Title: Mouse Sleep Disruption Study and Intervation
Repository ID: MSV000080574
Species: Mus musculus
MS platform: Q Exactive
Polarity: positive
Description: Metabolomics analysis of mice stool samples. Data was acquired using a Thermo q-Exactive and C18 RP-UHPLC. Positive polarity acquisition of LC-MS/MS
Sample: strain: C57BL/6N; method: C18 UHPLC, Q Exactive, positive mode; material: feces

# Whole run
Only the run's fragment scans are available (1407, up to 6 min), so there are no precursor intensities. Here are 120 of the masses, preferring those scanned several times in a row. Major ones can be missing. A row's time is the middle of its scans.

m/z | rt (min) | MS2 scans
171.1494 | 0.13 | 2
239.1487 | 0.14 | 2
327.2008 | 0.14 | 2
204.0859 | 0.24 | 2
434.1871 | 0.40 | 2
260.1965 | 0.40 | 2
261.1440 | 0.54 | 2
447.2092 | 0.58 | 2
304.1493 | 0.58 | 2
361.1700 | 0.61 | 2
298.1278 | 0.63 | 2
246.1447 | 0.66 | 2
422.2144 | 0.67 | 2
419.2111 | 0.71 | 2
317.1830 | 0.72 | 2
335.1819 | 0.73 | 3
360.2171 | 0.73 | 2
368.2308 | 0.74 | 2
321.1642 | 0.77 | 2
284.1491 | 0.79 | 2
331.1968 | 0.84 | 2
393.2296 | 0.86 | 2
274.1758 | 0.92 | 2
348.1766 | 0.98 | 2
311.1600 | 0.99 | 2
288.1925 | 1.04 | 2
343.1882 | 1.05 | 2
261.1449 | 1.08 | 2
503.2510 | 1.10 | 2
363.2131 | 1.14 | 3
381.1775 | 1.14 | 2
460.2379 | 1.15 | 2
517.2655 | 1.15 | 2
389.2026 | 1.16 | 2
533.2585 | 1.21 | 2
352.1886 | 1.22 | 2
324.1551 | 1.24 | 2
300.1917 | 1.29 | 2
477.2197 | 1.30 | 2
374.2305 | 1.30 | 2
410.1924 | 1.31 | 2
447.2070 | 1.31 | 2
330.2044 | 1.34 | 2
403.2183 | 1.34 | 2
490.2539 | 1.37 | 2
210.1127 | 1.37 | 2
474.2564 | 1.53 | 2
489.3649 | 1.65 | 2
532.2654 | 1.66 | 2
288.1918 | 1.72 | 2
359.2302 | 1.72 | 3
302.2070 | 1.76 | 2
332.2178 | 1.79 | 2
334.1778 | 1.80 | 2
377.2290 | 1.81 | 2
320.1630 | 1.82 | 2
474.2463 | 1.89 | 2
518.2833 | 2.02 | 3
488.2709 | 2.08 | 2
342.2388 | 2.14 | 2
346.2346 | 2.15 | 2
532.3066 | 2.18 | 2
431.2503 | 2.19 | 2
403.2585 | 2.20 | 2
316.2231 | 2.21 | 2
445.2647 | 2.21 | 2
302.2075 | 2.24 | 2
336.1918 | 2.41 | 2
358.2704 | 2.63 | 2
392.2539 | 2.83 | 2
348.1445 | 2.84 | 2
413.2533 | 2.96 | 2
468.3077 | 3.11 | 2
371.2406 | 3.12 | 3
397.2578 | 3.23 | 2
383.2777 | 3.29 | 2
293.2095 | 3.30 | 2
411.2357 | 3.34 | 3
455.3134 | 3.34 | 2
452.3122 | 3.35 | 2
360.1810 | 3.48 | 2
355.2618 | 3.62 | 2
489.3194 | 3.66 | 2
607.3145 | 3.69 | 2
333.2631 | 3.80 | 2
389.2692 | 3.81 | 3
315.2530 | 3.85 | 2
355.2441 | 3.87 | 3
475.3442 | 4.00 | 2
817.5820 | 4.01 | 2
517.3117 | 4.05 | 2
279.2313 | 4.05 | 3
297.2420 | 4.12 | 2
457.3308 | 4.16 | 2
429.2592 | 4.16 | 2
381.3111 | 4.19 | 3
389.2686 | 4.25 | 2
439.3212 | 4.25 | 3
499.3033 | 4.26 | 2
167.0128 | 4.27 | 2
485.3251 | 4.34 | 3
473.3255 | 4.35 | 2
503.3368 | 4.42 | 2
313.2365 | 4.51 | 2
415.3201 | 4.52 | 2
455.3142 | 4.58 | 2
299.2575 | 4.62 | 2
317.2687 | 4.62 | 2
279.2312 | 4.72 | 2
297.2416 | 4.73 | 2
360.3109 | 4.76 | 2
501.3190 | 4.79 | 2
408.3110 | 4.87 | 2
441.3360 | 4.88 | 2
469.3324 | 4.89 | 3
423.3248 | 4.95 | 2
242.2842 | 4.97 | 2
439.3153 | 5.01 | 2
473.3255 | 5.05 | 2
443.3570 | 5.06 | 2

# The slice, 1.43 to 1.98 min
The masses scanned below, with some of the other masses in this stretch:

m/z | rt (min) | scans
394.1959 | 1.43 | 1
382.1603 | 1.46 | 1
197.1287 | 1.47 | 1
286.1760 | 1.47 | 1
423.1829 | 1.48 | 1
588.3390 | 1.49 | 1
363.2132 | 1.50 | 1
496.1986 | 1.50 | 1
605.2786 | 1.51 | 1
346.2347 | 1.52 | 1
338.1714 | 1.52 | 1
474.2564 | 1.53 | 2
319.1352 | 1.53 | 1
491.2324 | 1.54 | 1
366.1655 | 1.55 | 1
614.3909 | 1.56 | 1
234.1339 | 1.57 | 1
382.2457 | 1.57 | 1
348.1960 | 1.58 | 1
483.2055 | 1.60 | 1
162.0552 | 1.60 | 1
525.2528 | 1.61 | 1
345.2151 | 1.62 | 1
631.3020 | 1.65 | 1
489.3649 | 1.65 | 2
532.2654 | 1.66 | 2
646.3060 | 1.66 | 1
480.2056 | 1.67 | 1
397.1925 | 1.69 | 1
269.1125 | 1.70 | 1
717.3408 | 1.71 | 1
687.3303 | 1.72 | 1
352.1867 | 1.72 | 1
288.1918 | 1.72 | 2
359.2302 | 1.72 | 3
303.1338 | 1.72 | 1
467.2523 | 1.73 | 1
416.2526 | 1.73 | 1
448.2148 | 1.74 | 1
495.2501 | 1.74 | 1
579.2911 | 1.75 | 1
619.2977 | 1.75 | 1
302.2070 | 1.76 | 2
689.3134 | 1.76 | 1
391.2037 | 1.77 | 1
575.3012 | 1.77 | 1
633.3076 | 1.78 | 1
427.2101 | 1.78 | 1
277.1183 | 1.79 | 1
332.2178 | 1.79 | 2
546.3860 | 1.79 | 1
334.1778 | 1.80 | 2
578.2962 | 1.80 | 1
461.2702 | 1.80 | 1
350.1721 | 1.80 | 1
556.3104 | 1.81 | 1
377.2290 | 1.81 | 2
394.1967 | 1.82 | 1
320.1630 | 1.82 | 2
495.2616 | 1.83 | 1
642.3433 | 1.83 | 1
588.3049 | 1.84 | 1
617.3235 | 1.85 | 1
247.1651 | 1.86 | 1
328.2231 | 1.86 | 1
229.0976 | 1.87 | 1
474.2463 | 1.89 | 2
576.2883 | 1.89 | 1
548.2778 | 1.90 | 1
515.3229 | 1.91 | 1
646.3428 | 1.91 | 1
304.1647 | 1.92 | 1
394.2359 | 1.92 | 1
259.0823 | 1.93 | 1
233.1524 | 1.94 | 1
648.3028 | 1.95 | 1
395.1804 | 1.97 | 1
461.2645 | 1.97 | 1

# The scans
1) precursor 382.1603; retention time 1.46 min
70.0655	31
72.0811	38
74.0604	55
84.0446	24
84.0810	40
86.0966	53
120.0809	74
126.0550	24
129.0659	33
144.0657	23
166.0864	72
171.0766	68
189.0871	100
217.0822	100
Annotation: Ion C17H24N3O7+, likely [M+H]+ of C17H23N3O7; structure open.
Peak formulas, by exact mass:
  70.0655 C4H8N+
  72.0811 C4H10N+
  74.0604 C3H8NO+
  84.0446 C4H6NO+
  84.0810 C5H10N+
  86.0966 C5H12N+
  126.0550 C6H8NO2+
  129.0659 C5H9N2O2+
  144.0657 C6H10NO3+
  166.0864 C9H12NO2+
  171.0766 C7H11N2O3+
  189.0871 C7H13N2O4+
  217.0822 C8H13N2O5+
Chance of each structure for C17H23N3O7 [M+H]+:
  Ser-Glu-Phe, NC(CO)C(=O)NC(CCC(=O)O)C(=O)NC(Cc1ccccc1)C(=O)O 0.48
  none of these 0.52

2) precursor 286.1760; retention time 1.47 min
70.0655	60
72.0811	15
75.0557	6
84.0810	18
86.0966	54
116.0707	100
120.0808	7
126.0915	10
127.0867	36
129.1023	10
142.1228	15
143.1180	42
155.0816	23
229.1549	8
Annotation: Ion C13H24N3O4+, likely [M+H]+ of C13H23N3O4; structure open. Class: Carboxylic acids and derivatives.
Peak formulas, by exact mass:
  70.0655 C4H8N+
  72.0811 C4H10N+
  75.0557 C2H7N2O+
  84.0810 C5H10N+
  86.0966 C5H12N+
  116.0707 C5H10NO2+
  126.0915 C7H12NO+
  127.0867 C6H11N2O+
  142.1228 C8H16NO+
  143.1180 C7H15N2O+
  155.0816 C7H11N2O2+
  229.1549 C11H21N2O3+
Chance of each structure for C13H23N3O4 [M+H]+:
  Gly-Ile-Pro, CCC(C)C(NC(=O)CN)C(=O)N1CCCC1C(=O)O 0.46
  Gly-Leu-Pro, CC(C)CC(NC(=O)CN)C(=O)N1CCCC1C(=O)O 0.04
  none of these 0.50

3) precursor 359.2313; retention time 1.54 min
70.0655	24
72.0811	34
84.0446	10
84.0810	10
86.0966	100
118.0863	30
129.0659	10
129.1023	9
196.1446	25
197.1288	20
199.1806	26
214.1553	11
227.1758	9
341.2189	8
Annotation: Ion C16H31N4O5+, likely [M+H]+ of C16H30N4O5; structure open.
Peak formulas, by exact mass:
  70.0655 C4H8N+
  72.0811 C4H10N+
  84.0446 C4H6NO+
  84.0810 C5H10N+
  86.0966 C5H12N+
  118.0863 C5H12NO2+
  129.0659 C5H9N2O2+
  196.1446 C10H18N3O+
  197.1288 C10H17N2O2+
  199.1806 C11H23N2O+
  214.1553 C10H20N3O2+
  227.1758 C12H23N2O2+
  341.2189 C16H29N4O4+
Chance of each structure for C16H30N4O5 [M+H]+:
  Gln-Leu-Val, CC(C)CC(NC(=O)C(N)CCC(N)=O)C(=O)NC(C(=O)O)C(C)C 0.12
  Gln-Ile-Val, CCC(C)C(NC(=O)C(N)CCC(N)=O)C(=O)NC(C(=O)O)C(C)C 0.08
  none of these 0.80

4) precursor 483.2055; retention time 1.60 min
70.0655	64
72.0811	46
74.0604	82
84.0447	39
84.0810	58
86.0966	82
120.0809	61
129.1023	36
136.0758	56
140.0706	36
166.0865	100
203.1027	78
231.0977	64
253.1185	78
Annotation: Small ions: 86.0966 C5H12N+, 84.0810 C5H10N+, 84.0447 C4H6NO+, 74.0604 C3H8NO+, 72.0811 C4H10N+, 70.0655 C4H8N+.

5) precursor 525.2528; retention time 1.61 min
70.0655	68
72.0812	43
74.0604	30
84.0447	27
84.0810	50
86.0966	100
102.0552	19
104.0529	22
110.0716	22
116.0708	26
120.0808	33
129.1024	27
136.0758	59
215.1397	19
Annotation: Small ions: 116.0708 C5H10NO2+, 102.0552 C4H8NO2+, 86.0966 C5H12N+, 84.0810 C5H10N+, 84.0447 C4H6NO+, 74.0604 C3H8NO+, 72.0812 C4H10N+, 70.0655 C4H8N+.

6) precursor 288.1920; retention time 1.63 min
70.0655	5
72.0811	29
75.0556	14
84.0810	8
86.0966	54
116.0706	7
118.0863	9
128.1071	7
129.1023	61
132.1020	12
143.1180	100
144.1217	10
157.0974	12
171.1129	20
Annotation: Ion C13H26N3O4+, likely [M+H]+ of C13H25N3O4; structure open.
Peak formulas, by exact mass:
  70.0655 C4H8N+
  72.0811 C4H10N+
  75.0556 C2H7N2O+
  84.0810 C5H10N+
  86.0966 C5H12N+
  116.0706 C5H10NO2+
  118.0863 C5H12NO2+
  128.1071 C7H14NO+
  132.1020 C6H14NO2+
  143.1180 C7H15N2O+
  157.0974 C7H13N2O2+
  171.1129 C8H15N2O2+
Chance of each structure for C13H25N3O4 [M+H]+:
  Gly-Ile-Val, CCC(C)C(NC(=O)CN)C(=O)NC(C(=O)O)C(C)C 0.23
  Gly-Leu-Val, CC(C)CC(NC(=O)CN)C(=O)NC(C(=O)O)C(C)C 0.07
  none of these 0.70

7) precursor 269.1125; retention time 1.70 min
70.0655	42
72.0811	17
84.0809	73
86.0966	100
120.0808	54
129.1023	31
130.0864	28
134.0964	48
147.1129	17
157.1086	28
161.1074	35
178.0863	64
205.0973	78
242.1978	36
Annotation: Ion C12H17N2O5+, likely [M+H]+ of C12H16N2O5; structure open. Class: Carboxylic acids and derivatives.
Peak formulas, by exact mass:
  70.0655 C4H8N+
  72.0811 C4H10N+
  84.0809 C5H10N+
  86.0966 C5H12N+
  130.0864 C6H12NO2+
  134.0964 C9H12N+
  161.1074 C10H13N2+
  178.0863 C10H12NO2+
  205.0973 C11H13N2O2+

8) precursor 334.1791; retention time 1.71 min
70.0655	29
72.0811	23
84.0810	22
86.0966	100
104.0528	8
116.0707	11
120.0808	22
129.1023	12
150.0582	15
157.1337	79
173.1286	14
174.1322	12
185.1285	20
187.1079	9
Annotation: Ion C14H28N3O4S+, likely [M+H]+ of C14H27N3O4S; structure open.
Peak formulas, by exact mass:
  70.0655 C4H8N+
  72.0811 C4H10N+
  84.0810 C5H10N+
  86.0966 C5H12N+
  104.0528 C4H10NS+
  116.0707 C5H10NO2+
  150.0582 C5H12NO2S+
  157.1337 C8H17N2O+
  173.1286 C8H17N2O2+
  174.1322 C9H20NS+
  185.1285 C9H17N2O2+
  187.1079 C8H15N2O3+

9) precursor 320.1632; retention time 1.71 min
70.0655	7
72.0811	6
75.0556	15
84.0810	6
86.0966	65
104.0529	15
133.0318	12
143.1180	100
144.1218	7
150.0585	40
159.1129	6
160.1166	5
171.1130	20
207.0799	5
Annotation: Ion C13H26N3O4S+, likely [M+H]+ of C13H25N3O4S; structure open.
Peak formulas, by exact mass:
  70.0655 C4H8N+
  72.0811 C4H10N+
  75.0556 C2H7N2O+
  84.0810 C5H10N+
  86.0966 C5H12N+
  104.0529 C4H10NS+
  133.0318 C5H9O2S+
  143.1180 C7H15N2O+
  150.0585 C5H12NO2S+
  159.1129 C7H15N2O2+
  171.1130 C8H15N2O2+
  207.0799 C7H15N2O3S+
Chance of each structure for C13H25N3O4S [M+H]+:
  Gly-Ile-Met, CCC(C)C(NC(=O)CN)C(=O)NC(CCSC)C(=O)O 0.18
  none of these 0.82

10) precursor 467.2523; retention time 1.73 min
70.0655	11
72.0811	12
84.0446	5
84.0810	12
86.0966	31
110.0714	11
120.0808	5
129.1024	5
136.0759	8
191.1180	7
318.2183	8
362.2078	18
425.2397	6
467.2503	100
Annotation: Ion formula probably C22H35N4O7+. A better scan would help confirm this.
Peak formulas, by exact mass:
  70.0655 C4H8N+
  72.0811 C4H10N+
  84.0446 C4H6NO+
  84.0810 C5H10N+
  86.0966 C5H12N+
  110.0714 C5H8N3+
  136.0759 C8H10NO+
  191.1180 C11H15N2O+
  318.2183 C18H28N3O2+
  362.2078 C19H28N3O4+
  425.2397 C20H33N4O6+
  467.2503 precursor

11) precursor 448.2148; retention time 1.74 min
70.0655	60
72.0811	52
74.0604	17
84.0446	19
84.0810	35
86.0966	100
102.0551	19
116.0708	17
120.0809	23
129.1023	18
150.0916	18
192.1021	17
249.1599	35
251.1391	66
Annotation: Small ions: 116.0708 C5H10NO2+, 102.0551 C4H8NO2+, 86.0966 C5H12N+, 84.0810 C5H10N+, 84.0446 C4H6NO+, 74.0604 C3H8NO+, 72.0811 C4H10N+, 70.0655 C4H8N+.

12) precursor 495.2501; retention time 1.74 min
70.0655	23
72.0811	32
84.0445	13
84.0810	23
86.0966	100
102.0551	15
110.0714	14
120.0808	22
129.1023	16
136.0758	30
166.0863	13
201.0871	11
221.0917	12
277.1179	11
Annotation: Small ions: 102.0551 C4H8NO2+, 86.0966 C5H12N+, 84.0810 C5H10N+, 84.0445 C4H6NO+, 72.0811 C4H10N+, 70.0655 C4H8N+.

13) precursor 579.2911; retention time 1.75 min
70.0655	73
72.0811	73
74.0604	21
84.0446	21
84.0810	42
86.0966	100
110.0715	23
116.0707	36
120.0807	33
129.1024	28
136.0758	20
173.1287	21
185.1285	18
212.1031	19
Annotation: Small ions: 116.0707 C5H10NO2+, 86.0966 C5H12N+, 84.0810 C5H10N+, 84.0446 C4H6NO+, 74.0604 C3H8NO+, 72.0811 C4H10N+, 70.0655 C4H8N+.

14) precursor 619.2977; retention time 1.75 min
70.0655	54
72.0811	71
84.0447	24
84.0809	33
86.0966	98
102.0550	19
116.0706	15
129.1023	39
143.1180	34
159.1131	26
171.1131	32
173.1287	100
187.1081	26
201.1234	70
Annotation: Small ions: 159.1131 C7H15N2O2+, 116.0706 C5H10NO2+, 102.0550 C4H8NO2+, 86.0966 C5H12N+, 84.0809 C5H10N+, 84.0447 C4H6NO+, 72.0811 C4H10N+, 70.0655 C4H8N+.

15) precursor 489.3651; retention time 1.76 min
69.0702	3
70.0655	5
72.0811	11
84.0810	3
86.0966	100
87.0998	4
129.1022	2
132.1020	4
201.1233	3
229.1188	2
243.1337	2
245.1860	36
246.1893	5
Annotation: Ion formula C24H49N4O6+; adduct and structure open. Class: Carboxylic acids and derivatives.
Peak formulas, by exact mass:
  70.0655 C4H8N+
  72.0811 C4H10N+
  86.0966 C5H12N+
  132.1020 C6H14NO2+
  245.1860 C12H25N2O3+
Chance of each structure for C12H24N2O3 [2M+H]+:
  H-Leu-Ile-OH, CCC(C)C(NC(=O)C(N)CC(C)C)C(=O)O 0.27
  Leucylleucine, CC(C)CC(N)C(=O)NC(CC(C)C)C(=O)O 0.13
  Isoleucylisoleucine, CCC(C)C(N)C(=O)NC(C(=O)O)C(C)CC 0.11
  H-Ile-Leu-OH, CCC(C)C(N)C(=O)NC(CC(C)C)C(=O)O 0.09
  none of these 0.40

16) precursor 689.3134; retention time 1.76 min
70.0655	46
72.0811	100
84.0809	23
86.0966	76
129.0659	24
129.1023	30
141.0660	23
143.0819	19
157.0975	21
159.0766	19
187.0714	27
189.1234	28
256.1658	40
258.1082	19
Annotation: Ion C27H45N8O13+, likely [M+H]+ of C27H44N8O13; structure open.
Peak formulas, by exact mass:
  70.0655 C4H8N+
  72.0811 C4H10N+
  84.0809 C5H10N+
  86.0966 C5H12N+
  129.0659 C5H9N2O2+
  141.0660 C6H9N2O2+
  143.0819 C6H11N2O2+
  157.0975 C7H13N2O2+
  159.0766 C6H11N2O3+
  187.0714 C7H11N2O4+
  189.1234 C8H17N2O3+
  256.1658 C12H22N3O3+
  258.1082 C10H16N3O5+

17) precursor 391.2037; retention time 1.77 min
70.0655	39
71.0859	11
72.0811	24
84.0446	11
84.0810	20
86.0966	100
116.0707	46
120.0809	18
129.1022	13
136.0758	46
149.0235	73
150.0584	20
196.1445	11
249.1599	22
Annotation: Small ions: 116.0707 C5H10NO2+, 86.0966 C5H12N+, 84.0810 C5H10N+, 84.0446 C4H6NO+, 72.0811 C4H10N+, 71.0859 C5H11+, 70.0655 C4H8N+.

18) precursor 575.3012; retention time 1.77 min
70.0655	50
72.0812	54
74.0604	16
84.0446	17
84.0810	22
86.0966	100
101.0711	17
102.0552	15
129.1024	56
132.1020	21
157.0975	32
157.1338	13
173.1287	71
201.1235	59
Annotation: Ion C24H43N6O10+, likely [M+H]+ of C24H42N6O10; structure open. Class: Carboxylic acids and derivatives. A better scan would help confirm this.
Peak formulas, by exact mass:
  70.0655 C4H8N+
  72.0812 C4H10N+
  74.0604 C3H8NO+
  84.0446 C4H6NO+
  84.0810 C5H10N+
  86.0966 C5H12N+
  101.0711 C4H9N2O+
  102.0552 C4H8NO2+
  132.1020 C6H14NO2+
  157.0975 C7H13N2O2+
  157.1338 C8H17N2O+
  173.1287 C8H17N2O2+
  201.1235 C9H17N2O3+

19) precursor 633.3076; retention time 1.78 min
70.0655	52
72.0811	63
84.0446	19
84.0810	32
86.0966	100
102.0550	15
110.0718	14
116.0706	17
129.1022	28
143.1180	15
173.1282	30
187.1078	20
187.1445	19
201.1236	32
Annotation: Ion formula probably C26H45N6O12+. Another ion of the same compound would help confirm this.
Peak formulas, by exact mass:
  70.0655 C4H8N+
  72.0811 C4H10N+
  84.0446 C4H6NO+
  84.0810 C5H10N+
  86.0966 C5H12N+
  102.0550 C4H8NO2+
  110.0718 C5H8N3+
  116.0706 C5H10NO2+
  143.1180 C7H15N2O+
  173.1282 C8H17N2O2+
  187.1078 C8H15N2O3+
  187.1445 C9H19N2O2+
  201.1236 C9H17N2O3+

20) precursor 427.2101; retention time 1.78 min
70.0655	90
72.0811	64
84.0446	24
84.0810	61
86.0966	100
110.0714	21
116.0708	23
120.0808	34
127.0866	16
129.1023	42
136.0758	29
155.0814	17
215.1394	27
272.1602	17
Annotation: Small ions: 116.0708 C5H10NO2+, 86.0966 C5H12N+, 84.0810 C5H10N+, 84.0446 C4H6NO+, 72.0811 C4H10N+, 70.0655 C4H8N+.

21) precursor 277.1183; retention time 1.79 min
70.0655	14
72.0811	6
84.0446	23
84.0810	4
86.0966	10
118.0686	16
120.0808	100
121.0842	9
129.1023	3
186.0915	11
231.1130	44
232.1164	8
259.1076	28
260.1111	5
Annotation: Tentatively 3-(5-benzyl-3,6-dioxopiperazin-2-yl)propanoic acid, O=C(O)CCC1NC(=O)C(Cc2ccccc2)NC1=O or a related isomer (C14H16N2O4, [M+H]+). Class: Carboxylic acids and derivatives.
Peak formulas, by exact mass:
  70.0655 C4H8N+
  72.0811 C4H10N+
  84.0446 C4H6NO+
  84.0810 C5H10N+
  86.0966 C5H12N+
  186.0915 C12H12NO+
  231.1130 C13H15N2O2+
  259.1076 C14H15N2O3+

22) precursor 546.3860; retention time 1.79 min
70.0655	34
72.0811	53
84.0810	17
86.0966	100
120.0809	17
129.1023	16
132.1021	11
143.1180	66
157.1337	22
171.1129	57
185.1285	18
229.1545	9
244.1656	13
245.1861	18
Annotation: Small ions: 86.0966 C5H12N+, 84.0810 C5H10N+, 72.0811 C4H10N+, 70.0655 C4H8N+.

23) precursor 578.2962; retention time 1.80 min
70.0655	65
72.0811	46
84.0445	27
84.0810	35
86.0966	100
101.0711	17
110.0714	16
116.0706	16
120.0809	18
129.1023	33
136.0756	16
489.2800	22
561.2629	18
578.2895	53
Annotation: Small ions: 116.0706 C5H10NO2+, 101.0711 C4H9N2O+, 86.0966 C5H12N+, 84.0810 C5H10N+, 84.0445 C4H6NO+, 72.0811 C4H10N+, 70.0655 C4H8N+.

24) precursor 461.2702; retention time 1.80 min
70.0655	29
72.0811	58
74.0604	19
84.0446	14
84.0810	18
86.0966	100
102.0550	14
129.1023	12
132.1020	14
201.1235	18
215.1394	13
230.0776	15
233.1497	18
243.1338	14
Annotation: Small ions: 102.0550 C4H8NO2+, 86.0966 C5H12N+, 84.0810 C5H10N+, 84.0446 C4H6NO+, 74.0604 C3H8NO+, 72.0811 C4H10N+, 70.0655 C4H8N+.

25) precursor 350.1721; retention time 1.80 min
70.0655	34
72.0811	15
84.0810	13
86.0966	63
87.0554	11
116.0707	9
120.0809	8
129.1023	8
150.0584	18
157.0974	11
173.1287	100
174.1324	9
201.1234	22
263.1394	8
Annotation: Ion C14H28N3O5S+, likely [M+H]+ of C14H27N3O5S; structure open. Class: Carboxylic acids and derivatives.
Peak formulas, by exact mass:
  70.0655 C4H8N+
  72.0811 C4H10N+
  84.0810 C5H10N+
  86.0966 C5H12N+
  87.0554 C3H7N2O+
  116.0707 C5H10NO2+
  150.0584 C5H12NO2S+
  157.0974 C7H13N2O2+
  173.1287 C8H17N2O2+
  201.1234 C9H17N2O3+
  263.1394 C14H19N2O3+

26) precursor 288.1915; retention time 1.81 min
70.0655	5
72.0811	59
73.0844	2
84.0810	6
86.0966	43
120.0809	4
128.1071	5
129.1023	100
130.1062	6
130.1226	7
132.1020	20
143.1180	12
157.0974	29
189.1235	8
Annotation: Ion C13H26N3O4+, likely [M+H]+ of C13H25N3O4; structure open. Class: Carboxylic acids and derivatives.
Peak formulas, by exact mass:
  70.0655 C4H8N+
  72.0811 C4H10N+
  84.0810 C5H10N+
  86.0966 C5H12N+
  128.1071 C7H14NO+
  130.1226 C7H16NO+
  132.1020 C6H14NO2+
  143.1180 C7H15N2O+
  157.0974 C7H13N2O2+
  189.1235 C8H17N2O3+
Chance of each structure for C13H25N3O4 [M+H]+:
  Gly-Val-Leu, CC(C)CC(NC(=O)C(NC(=O)CN)C(C)C)C(=O)O 0.32
  Gly-Val-Ile, CCC(C)C(NC(=O)C(NC(=O)CN)C(C)C)C(=O)O 0.07
  none of these 0.61

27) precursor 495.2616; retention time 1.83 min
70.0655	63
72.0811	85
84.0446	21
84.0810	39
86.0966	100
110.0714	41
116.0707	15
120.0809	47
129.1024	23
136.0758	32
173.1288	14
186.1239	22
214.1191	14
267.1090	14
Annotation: Small ions: 116.0707 C5H10NO2+, 86.0966 C5H12N+, 84.0810 C5H10N+, 84.0446 C4H6NO+, 72.0811 C4H10N+, 70.0655 C4H8N+.

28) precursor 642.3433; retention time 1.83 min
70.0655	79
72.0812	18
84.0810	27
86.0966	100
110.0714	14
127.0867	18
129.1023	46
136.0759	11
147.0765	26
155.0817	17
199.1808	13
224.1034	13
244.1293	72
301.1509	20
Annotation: Ion C28H48N7O10+, likely [M+H]+ of C28H47N7O10; structure open. Class: Polypeptides.
Peak formulas, by exact mass:
  70.0655 C4H8N+
  72.0812 C4H10N+
  84.0810 C5H10N+
  86.0966 C5H12N+
  110.0714 C5H8N3+
  127.0867 C6H11N2O+
  136.0759 C8H10NO+
  147.0765 C5H11N2O3+
  155.0817 C7H11N2O2+
  199.1808 C11H23N2O+
  224.1034 C10H14N3O3+

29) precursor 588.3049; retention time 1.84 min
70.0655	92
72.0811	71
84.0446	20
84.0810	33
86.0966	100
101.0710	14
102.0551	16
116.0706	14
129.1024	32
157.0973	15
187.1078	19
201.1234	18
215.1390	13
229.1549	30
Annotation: Small ions: 116.0706 C5H10NO2+, 102.0551 C4H8NO2+, 101.0710 C4H9N2O+, 86.0966 C5H12N+, 84.0810 C5H10N+, 84.0446 C4H6NO+, 72.0811 C4H10N+, 70.0655 C4H8N+.

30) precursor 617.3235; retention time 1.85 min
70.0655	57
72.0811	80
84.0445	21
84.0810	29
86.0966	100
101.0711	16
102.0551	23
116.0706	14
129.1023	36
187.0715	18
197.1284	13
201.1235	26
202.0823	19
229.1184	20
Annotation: Small ions: 116.0706 C5H10NO2+, 102.0551 C4H8NO2+, 101.0711 C4H9N2O+, 86.0966 C5H12N+, 84.0810 C5H10N+, 84.0445 C4H6NO+, 72.0811 C4H10N+, 70.0655 C4H8N+.

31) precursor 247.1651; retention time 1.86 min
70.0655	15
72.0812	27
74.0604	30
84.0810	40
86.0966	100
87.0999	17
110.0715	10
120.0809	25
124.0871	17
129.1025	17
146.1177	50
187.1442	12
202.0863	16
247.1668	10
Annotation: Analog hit: Threonylleucine | CC(C)CC(NC(=O)C(N)C(C)O)C(=O)O | [M+H]+ | delta +14.0157 | +CH2. Formula C11H22N2O4, [M+H]+. The link is tentative.
Peak formulas, by exact mass:
  70.0655 C4H8N+
  72.0812 C4H10N+
  74.0604 C3H8NO+
  84.0810 C5H10N+
  86.0966 C5H12N+
  146.1177 C7H16NO2+
  187.1442 C9H19N2O2+
  247.1668 precursor

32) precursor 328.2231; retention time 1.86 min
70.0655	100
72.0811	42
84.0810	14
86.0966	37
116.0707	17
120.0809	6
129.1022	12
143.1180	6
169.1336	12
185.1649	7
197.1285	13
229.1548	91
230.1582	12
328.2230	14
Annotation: Ion C16H30N3O4+, likely [M+H]+ of C16H29N3O4; structure open.
Peak formulas, by exact mass:
  70.0655 C4H8N+
  72.0811 C4H10N+
  84.0810 C5H10N+
  86.0966 C5H12N+
  116.0707 C5H10NO2+
  143.1180 C7H15N2O+
  169.1336 C9H17N2O+
  185.1649 C10H21N2O+
  197.1285 C10H17N2O2+
  229.1548 C11H21N2O3+
  328.2230 precursor
Chance of each structure for C16H29N3O4 [M+H]+:
  Diprotin B, CC(C)CC(NC(=O)C1CCCN1C(=O)C(N)C(C)C)C(=O)O 0.18
  CCC(C)C(NC(=O)C1CCCN1C(=O)C(N)C(C)C)C(=O)O 0.13
  none of these 0.69

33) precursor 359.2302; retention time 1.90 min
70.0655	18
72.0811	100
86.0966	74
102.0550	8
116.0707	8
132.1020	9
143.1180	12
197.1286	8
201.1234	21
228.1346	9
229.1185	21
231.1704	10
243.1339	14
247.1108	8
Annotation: Ion C16H31N4O5+, likely [M+H]+ of C16H30N4O5; structure open.
Peak formulas, by exact mass:
  70.0655 C4H8N+
  72.0811 C4H10N+
  86.0966 C5H12N+
  102.0550 C4H8NO2+
  116.0707 C5H10NO2+
  132.1020 C6H14NO2+
  143.1180 C7H15N2O+
  197.1286 C10H17N2O2+
  201.1234 C9H17N2O3+
  228.1346 C10H18N3O3+
  229.1185 C10H17N2O4+
  231.1704 C11H23N2O3+
  243.1339 C11H19N2O4+

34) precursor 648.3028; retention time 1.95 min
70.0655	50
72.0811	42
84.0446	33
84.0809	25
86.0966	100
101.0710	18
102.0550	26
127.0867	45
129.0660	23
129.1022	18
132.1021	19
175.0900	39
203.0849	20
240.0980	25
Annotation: Small ions: 129.0660 C5H9N2O2+, 102.0550 C4H8NO2+, 101.0710 C4H9N2O+, 86.0966 C5H12N+, 84.0809 C5H10N+, 84.0446 C4H6NO+, 72.0811 C4H10N+, 70.0655 C4H8N+.

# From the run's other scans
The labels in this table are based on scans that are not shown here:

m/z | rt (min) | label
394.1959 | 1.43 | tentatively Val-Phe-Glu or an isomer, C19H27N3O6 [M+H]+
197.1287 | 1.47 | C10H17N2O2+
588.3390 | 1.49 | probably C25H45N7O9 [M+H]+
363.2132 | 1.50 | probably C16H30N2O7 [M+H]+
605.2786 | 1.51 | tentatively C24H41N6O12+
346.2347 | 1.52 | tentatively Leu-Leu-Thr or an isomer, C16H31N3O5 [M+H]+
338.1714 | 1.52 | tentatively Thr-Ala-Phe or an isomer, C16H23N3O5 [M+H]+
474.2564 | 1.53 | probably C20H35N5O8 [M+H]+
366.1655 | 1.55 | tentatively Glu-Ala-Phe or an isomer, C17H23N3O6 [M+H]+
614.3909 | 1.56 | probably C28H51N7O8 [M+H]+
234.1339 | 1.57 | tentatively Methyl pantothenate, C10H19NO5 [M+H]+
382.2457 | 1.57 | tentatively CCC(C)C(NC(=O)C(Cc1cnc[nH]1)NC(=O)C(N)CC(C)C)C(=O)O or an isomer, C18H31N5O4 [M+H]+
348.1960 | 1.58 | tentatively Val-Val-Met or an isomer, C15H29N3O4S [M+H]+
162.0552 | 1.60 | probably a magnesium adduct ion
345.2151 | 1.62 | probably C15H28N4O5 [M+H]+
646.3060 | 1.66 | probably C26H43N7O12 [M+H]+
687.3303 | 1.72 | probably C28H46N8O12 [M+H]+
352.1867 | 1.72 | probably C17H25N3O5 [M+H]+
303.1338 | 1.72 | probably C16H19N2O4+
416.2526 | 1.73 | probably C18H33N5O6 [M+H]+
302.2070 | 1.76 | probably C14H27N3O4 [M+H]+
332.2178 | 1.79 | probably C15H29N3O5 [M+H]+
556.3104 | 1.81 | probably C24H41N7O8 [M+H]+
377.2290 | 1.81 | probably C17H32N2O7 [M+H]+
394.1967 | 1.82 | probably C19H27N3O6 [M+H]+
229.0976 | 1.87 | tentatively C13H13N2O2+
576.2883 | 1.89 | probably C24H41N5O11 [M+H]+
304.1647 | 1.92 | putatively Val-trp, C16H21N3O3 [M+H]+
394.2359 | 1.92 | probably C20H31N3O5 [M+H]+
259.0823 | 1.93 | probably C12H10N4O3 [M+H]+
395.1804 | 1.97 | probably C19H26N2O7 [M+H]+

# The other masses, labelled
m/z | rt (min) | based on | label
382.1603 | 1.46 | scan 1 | probably C17H23N3O7 [M+H]+
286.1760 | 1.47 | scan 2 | probably C13H23N3O4 [M+H]+
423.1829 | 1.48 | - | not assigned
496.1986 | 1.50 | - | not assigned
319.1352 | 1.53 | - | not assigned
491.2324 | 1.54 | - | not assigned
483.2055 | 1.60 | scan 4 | not assigned
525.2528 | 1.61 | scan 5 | not assigned
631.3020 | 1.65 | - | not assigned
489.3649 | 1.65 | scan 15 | C24H49N4O6+
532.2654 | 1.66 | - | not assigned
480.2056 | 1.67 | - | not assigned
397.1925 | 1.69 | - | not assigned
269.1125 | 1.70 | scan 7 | probably C12H16N2O5 [M+H]+
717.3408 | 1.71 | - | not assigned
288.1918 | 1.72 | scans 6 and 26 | probably C13H25N3O4 [M+H]+
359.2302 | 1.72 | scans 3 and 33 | probably C16H30N4O5 [M+H]+
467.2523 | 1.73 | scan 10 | tentatively C22H35N4O7+
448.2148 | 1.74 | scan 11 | not assigned
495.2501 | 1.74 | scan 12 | not assigned
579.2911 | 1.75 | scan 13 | not assigned
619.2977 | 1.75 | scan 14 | not assigned
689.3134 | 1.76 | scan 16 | probably C27H44N8O13 [M+H]+
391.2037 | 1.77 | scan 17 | not assigned
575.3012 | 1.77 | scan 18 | probably C24H42N6O10 [M+H]+
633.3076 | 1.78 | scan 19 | tentatively C26H45N6O12+
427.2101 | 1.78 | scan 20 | not assigned
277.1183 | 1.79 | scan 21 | tentatively 3-(5-benzyl-3,6-dioxopiperazin-2-yl)propanoic acid or an isomer, C14H16N2O4 [M+H]+
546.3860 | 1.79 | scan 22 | not assigned
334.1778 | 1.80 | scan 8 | probably C14H27N3O4S [M+H]+
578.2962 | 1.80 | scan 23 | not assigned
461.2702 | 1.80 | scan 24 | not assigned
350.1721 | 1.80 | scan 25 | probably C14H27N3O5S [M+H]+
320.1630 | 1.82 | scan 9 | probably C13H25N3O4S [M+H]+
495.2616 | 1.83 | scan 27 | not assigned
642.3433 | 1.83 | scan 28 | probably C28H47N7O10 [M+H]+
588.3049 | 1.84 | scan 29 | not assigned
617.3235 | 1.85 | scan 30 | not assigned
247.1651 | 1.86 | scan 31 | probably C11H22N2O4 [M+H]+
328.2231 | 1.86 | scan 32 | probably C16H29N3O4 [M+H]+
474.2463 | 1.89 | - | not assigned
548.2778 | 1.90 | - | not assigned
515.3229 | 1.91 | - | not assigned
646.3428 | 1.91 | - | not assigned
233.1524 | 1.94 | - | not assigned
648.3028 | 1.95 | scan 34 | not assigned
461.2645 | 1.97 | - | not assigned